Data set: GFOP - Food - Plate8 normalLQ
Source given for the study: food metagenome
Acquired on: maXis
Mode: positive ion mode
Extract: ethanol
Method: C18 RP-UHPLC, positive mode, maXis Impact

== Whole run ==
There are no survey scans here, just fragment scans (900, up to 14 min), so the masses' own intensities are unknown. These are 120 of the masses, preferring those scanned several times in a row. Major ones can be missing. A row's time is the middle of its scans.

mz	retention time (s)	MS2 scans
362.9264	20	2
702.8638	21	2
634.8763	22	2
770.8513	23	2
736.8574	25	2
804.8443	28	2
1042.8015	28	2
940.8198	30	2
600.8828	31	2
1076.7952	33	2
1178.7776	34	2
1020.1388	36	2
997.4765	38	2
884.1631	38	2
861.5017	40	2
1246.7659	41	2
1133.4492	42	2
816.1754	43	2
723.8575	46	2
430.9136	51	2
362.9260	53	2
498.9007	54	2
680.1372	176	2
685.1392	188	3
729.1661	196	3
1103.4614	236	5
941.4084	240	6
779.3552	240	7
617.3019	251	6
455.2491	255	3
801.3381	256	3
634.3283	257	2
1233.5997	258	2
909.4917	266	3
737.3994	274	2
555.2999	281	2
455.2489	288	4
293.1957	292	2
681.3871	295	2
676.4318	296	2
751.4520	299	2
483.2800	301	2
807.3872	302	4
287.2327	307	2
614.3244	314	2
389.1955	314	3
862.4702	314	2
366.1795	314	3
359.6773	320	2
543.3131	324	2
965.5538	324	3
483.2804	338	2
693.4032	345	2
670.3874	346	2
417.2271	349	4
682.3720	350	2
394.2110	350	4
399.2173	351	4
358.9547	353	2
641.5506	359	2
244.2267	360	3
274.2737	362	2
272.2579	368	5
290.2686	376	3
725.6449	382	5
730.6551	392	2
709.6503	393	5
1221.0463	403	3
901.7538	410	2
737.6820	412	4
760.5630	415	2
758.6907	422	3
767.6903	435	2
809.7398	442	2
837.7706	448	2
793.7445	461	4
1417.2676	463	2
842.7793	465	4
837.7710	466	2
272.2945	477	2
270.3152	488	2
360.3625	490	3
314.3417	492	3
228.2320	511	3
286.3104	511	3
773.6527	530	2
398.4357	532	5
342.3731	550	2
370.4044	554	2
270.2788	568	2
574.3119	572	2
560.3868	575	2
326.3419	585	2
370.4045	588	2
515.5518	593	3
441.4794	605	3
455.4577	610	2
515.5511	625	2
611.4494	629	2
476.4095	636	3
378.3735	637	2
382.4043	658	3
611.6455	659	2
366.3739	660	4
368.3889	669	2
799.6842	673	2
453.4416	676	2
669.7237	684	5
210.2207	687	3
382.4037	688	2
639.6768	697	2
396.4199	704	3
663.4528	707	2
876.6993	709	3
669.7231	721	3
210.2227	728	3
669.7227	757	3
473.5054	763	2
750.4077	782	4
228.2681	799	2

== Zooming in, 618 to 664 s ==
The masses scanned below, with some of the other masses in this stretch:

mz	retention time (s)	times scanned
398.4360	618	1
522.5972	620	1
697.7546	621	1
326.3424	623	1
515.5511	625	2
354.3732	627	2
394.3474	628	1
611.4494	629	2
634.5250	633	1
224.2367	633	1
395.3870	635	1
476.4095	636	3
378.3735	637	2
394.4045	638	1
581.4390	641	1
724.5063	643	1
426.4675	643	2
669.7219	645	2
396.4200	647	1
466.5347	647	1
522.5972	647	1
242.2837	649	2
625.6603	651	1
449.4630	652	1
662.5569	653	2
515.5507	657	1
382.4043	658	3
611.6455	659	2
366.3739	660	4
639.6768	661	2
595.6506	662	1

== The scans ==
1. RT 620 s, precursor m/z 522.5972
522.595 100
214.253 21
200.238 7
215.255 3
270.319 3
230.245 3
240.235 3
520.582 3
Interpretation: Ion formula probably C36H76N+. This scan alone may not settle the call. (p = 0.88).
Peak assignments: 214.253 C14H32N+; 522.595 C36H76N+ (precursor)

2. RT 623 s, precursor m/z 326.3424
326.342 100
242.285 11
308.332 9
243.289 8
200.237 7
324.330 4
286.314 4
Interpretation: Ion formula probably C21H44NO+.

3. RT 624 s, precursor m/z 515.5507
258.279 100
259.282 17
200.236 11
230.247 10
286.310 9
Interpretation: Ion formula probably C32H71N2O2+. (p = 0.66).
Peak assignments: 200.236 C13H30N+; 230.247 C14H32NO+; 258.279 C16H36NO+; 286.310 C18H40NO+

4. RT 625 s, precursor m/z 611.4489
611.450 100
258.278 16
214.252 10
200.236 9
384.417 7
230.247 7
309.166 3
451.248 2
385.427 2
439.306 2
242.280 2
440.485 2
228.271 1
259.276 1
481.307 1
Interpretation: Ranked ion formulas (unconfirmed): C30H63N2O10+ 0.22.

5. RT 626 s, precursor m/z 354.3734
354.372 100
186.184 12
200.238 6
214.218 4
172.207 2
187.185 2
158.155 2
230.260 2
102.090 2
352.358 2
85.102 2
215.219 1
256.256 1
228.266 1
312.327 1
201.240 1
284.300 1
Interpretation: The ion is C23H48NO+. This scan alone may not settle the call.

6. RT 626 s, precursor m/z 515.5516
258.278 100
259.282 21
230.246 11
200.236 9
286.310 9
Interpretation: Ion formula probably C32H71N2O2+. (p = 0.66).
Peak assignments: 200.236 C13H30N+; 230.246 C14H32NO+; 258.278 C16H36NO+; 286.310 C18H40NO+

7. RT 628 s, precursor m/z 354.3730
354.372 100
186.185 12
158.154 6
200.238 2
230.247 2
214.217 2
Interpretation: Tentatively N-dodecylundecanamide, CCCCCCCCCCCCNC(=O)CCCCCCCCCC or a related isomer (C23H47NO, [M+H]+). (p = 0.51). Class: Fatty Acyls.
Peak assignments: 158.154 C9H20NO+; 186.185 C11H24NO+; 230.247 C14H32NO+; 354.372 C23H48NO+ (precursor)
Candidates for C23H47NO [M+H]+, with the chance of each: N-dodecylundecanamide, CCCCCCCCCCCCNC(=O)CCCCCCCCCC (0.41); something else (0.59)

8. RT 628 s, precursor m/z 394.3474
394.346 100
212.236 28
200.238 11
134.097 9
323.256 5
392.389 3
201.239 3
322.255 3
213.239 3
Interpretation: [M+H]+ of C28H43N; best candidate, uncertain: DODPA, CC(C)(C)CC(C)(C)c1ccc(Nc2ccc(C(C)(C)CC(C)(C)C)cc2)cc1.

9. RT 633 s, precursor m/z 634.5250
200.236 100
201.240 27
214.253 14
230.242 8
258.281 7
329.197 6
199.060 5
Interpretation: Ranked ion formulas (unconfirmed): C35H72NO8+ 0.32.

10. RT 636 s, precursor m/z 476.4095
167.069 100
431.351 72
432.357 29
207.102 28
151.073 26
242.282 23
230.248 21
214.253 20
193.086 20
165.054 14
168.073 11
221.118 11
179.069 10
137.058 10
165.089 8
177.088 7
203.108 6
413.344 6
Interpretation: Ranked ion formulas (unconfirmed): C30H54NO3+ 0.75. The first would be C30H53NO3 as [M+H]+. Assuming C30H54NO3+: fragments: 431.351 C28H47O3+, 242.282 C16H36N+, 193.086 C11H13O3+, 179.069 C10H11O3+, 167.069 C9H11O3+, 165.054 C9H9O3+, 137.058 C8H9O2+.

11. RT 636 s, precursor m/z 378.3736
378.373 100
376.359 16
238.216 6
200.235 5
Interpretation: Ion formula probably C25H48NO+.

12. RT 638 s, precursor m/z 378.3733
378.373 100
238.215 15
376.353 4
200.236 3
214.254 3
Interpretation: The ion is C25H48NO+. (p = 0.94).
Peak assignments: 200.236 C13H30N+; 238.215 C15H28NO+; 378.373 C25H48NO+ (precursor)

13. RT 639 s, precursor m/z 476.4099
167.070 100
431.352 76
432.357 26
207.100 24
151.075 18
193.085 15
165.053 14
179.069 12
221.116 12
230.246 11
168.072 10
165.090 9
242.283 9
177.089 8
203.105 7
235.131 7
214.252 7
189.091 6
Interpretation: Ranked ion formulas (unconfirmed): C30H54NO3+ 0.86. The first would be C30H53NO3 as [M+H]+. Assuming C30H54NO3+: assigned ions: 431.352 C28H47O3+, 242.283 C16H36N+, 235.131 C14H19O3+, 230.246 C14H32NO+, 221.116 C13H17O3+, 214.252 C14H32N+, 207.100 C12H15O3+, 203.105 C13H15O2+, 193.085 C11H13O3+, 189.091 C12H13O2+, 179.069 C10H11O3+, 167.070 C9H11O3+, 165.090 C10H13O2+, 165.053 C9H9O3+, 151.075 C9H11O2+.

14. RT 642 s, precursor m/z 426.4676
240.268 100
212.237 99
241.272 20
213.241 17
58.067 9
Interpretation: The ion is C28H60NO+. (p = 0.99).
Peak assignments: 212.237 C14H30N+; 240.268 C16H34N+

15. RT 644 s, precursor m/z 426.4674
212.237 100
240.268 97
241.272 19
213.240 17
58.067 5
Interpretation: The ion is C28H60NO+. (p = 0.99).
Peak assignments: 212.237 C14H30N+; 240.268 C16H34N+

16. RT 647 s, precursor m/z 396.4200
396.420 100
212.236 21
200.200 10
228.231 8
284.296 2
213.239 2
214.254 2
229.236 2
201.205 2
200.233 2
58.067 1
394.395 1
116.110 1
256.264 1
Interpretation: Ion C26H54NO+, likely [M+H]+ of C26H53NO; structure open. (p = 0.92).
Peak assignments: 200.200 C12H26NO+; 212.236 C14H30N+; 228.231 C14H30NO+; 396.420 C26H54NO+ (precursor)
Candidates for C26H53NO [M+H]+, with the chance of each: N-tetradecyldodecanamide, CCCCCCCCCCCCCCNC(=O)CCCCCCCCCCC (0.46); N-dodecyltetradecanamide, CCCCCCCCCCCCCC(=O)NCCCCCCCCCCCC (0.35); something else (0.19)

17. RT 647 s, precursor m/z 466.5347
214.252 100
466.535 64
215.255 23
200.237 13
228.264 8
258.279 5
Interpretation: The ion is C32H68N+. (p = 1.00). Class: Organonitrogen compounds.
Peak assignments: 200.237 C13H30N+; 214.252 C14H32N+; 466.535 C32H68N+ (precursor)
Candidates for C32H68N [M]+, with the chance of each: dodecyl-dimethyl-octadecylazanium, CCCCCCCCCCCCCCCCCC[N+](C)(C)CCCCCCCCCCCC (0.13); something else (0.87)

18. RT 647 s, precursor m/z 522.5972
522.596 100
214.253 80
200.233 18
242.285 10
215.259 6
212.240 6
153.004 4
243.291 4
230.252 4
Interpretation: Ion formula probably C36H76N+. This scan alone may not settle the call. (p = 0.90).
Peak assignments: 214.253 C14H32N+; 522.596 C36H76N+ (precursor)

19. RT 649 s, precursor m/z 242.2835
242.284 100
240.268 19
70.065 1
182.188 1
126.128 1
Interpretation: The ion is C16H36N+.

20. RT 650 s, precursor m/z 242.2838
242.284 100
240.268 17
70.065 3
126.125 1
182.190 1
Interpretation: The ion is C16H36N+.

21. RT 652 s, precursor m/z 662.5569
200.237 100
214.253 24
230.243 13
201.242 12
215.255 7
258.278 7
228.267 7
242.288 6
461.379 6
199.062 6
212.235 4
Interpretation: Ranked ion formulas (unconfirmed): C37H76NO8+ 0.24.

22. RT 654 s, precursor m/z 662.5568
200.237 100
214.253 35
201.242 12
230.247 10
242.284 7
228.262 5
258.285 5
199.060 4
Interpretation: Ranked ion formulas (unconfirmed): C37H76NO8+ 0.80. Assuming C37H76NO8+: peaks explained: 242.284 C16H36N+, 230.247 C14H32NO+, 214.253 C14H32N+, 200.237 C13H30N+, 199.060 C9H11O5+.

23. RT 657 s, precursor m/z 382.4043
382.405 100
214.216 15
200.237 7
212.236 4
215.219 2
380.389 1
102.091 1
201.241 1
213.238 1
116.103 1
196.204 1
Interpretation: Ion C25H52NO+, likely [M+H]+ of C25H51NO; structure open. (p = 0.85). Class: Fatty Acyls.
Peak assignments: 102.091 C5H12NO+; 200.237 C13H30N+; 212.236 C14H30N+; 214.216 C13H28NO+; 382.405 C25H52NO+ (precursor)
Candidates for C25H51NO [M+H]+, with the chance of each: N-dodecyl-N-methyldodecanamide, CCCCCCCCCCCCN(C)C(=O)CCCCCCCCCCC (0.48); N-dodecyltridecanamide, CCCCCCCCCCCCNC(=O)CCCCCCCCCCCC (0.09); N-dodecyl-11-methyldodecanamide, CCCCCCCCCCCCNC(=O)CCCCCCCCCC(C)C (0.04); something else (0.39)

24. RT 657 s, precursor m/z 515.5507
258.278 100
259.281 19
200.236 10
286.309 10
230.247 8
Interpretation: Ion formula probably C32H71N2O2+. (p = 0.66).
Peak assignments: 200.236 C13H30N+; 230.247 C14H32NO+; 258.278 C16H36NO+; 286.309 C18H40NO+

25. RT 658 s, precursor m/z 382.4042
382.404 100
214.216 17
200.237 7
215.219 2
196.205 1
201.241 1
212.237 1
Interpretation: Ion C25H52NO+, likely [M+H]+ of C25H51NO; structure open. (p = 0.86). Class: Fatty Acyls.
Peak assignments: 196.205 C13H26N+; 200.237 C13H30N+; 212.237 C14H30N+; 214.216 C13H28NO+; 382.404 C25H52NO+ (precursor)
Candidates for C25H51NO [M+H]+, with the chance of each: N-dodecyl-N-methyldodecanamide, CCCCCCCCCCCCN(C)C(=O)CCCCCCCCCCC (0.48); N-dodecyltridecanamide, CCCCCCCCCCCCNC(=O)CCCCCCCCCCCC (0.09); N-dodecyl-11-methyldodecanamide, CCCCCCCCCCCCNC(=O)CCCCCCCCCC(C)C (0.04); something else (0.39)

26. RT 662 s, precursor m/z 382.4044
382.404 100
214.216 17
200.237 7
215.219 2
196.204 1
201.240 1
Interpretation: Ion C25H52NO+, likely [M+H]+ of C25H51NO; structure open. (p = 0.86). Class: Fatty Acyls.
Peak assignments: 196.204 C13H26N+; 200.237 C13H30N+; 214.216 C13H28NO+; 382.404 C25H52NO+ (precursor)
Candidates for C25H51NO [M+H]+, with the chance of each: N-dodecyl-N-methyldodecanamide, CCCCCCCCCCCCN(C)C(=O)CCCCCCCCCCC (0.48); N-dodecyltridecanamide, CCCCCCCCCCCCNC(=O)CCCCCCCCCCCC (0.09); N-dodecyl-11-methyldodecanamide, CCCCCCCCCCCCNC(=O)CCCCCCCCCC(C)C (0.04); something else (0.39)

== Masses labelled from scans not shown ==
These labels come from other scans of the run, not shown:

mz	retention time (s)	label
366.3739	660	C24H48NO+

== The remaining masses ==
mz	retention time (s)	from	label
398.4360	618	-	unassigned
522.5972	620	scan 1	tentatively C36H76N+
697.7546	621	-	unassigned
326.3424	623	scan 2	tentatively C21H44NO+
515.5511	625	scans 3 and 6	tentatively C32H71N2O2+
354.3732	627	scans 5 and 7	tentatively N-dodecylundecanamide or an isomer, C23H47NO [M+H]+, usually a lab contaminant
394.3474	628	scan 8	tentatively DODPA, C28H43N [M+H]+, usually a lab contaminant
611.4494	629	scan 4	unassigned
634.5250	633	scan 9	unassigned
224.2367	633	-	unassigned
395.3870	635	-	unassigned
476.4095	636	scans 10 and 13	unassigned
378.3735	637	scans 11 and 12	tentatively C25H48NO+
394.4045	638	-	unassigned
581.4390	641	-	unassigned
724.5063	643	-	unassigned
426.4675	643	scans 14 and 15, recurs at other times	C28H60NO+ (perhaps background, or a peak's tail)
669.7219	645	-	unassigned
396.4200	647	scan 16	probably C26H53NO [M+H]+
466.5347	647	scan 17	C32H68N+
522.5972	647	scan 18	tentatively C36H76N+
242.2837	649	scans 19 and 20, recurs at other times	probably C16H36N+ (perhaps background, or a peak's tail)
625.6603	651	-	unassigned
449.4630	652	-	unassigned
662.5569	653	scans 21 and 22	unassigned
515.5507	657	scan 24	tentatively C32H71N2O2+
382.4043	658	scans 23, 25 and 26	probably C25H51NO [M+H]+
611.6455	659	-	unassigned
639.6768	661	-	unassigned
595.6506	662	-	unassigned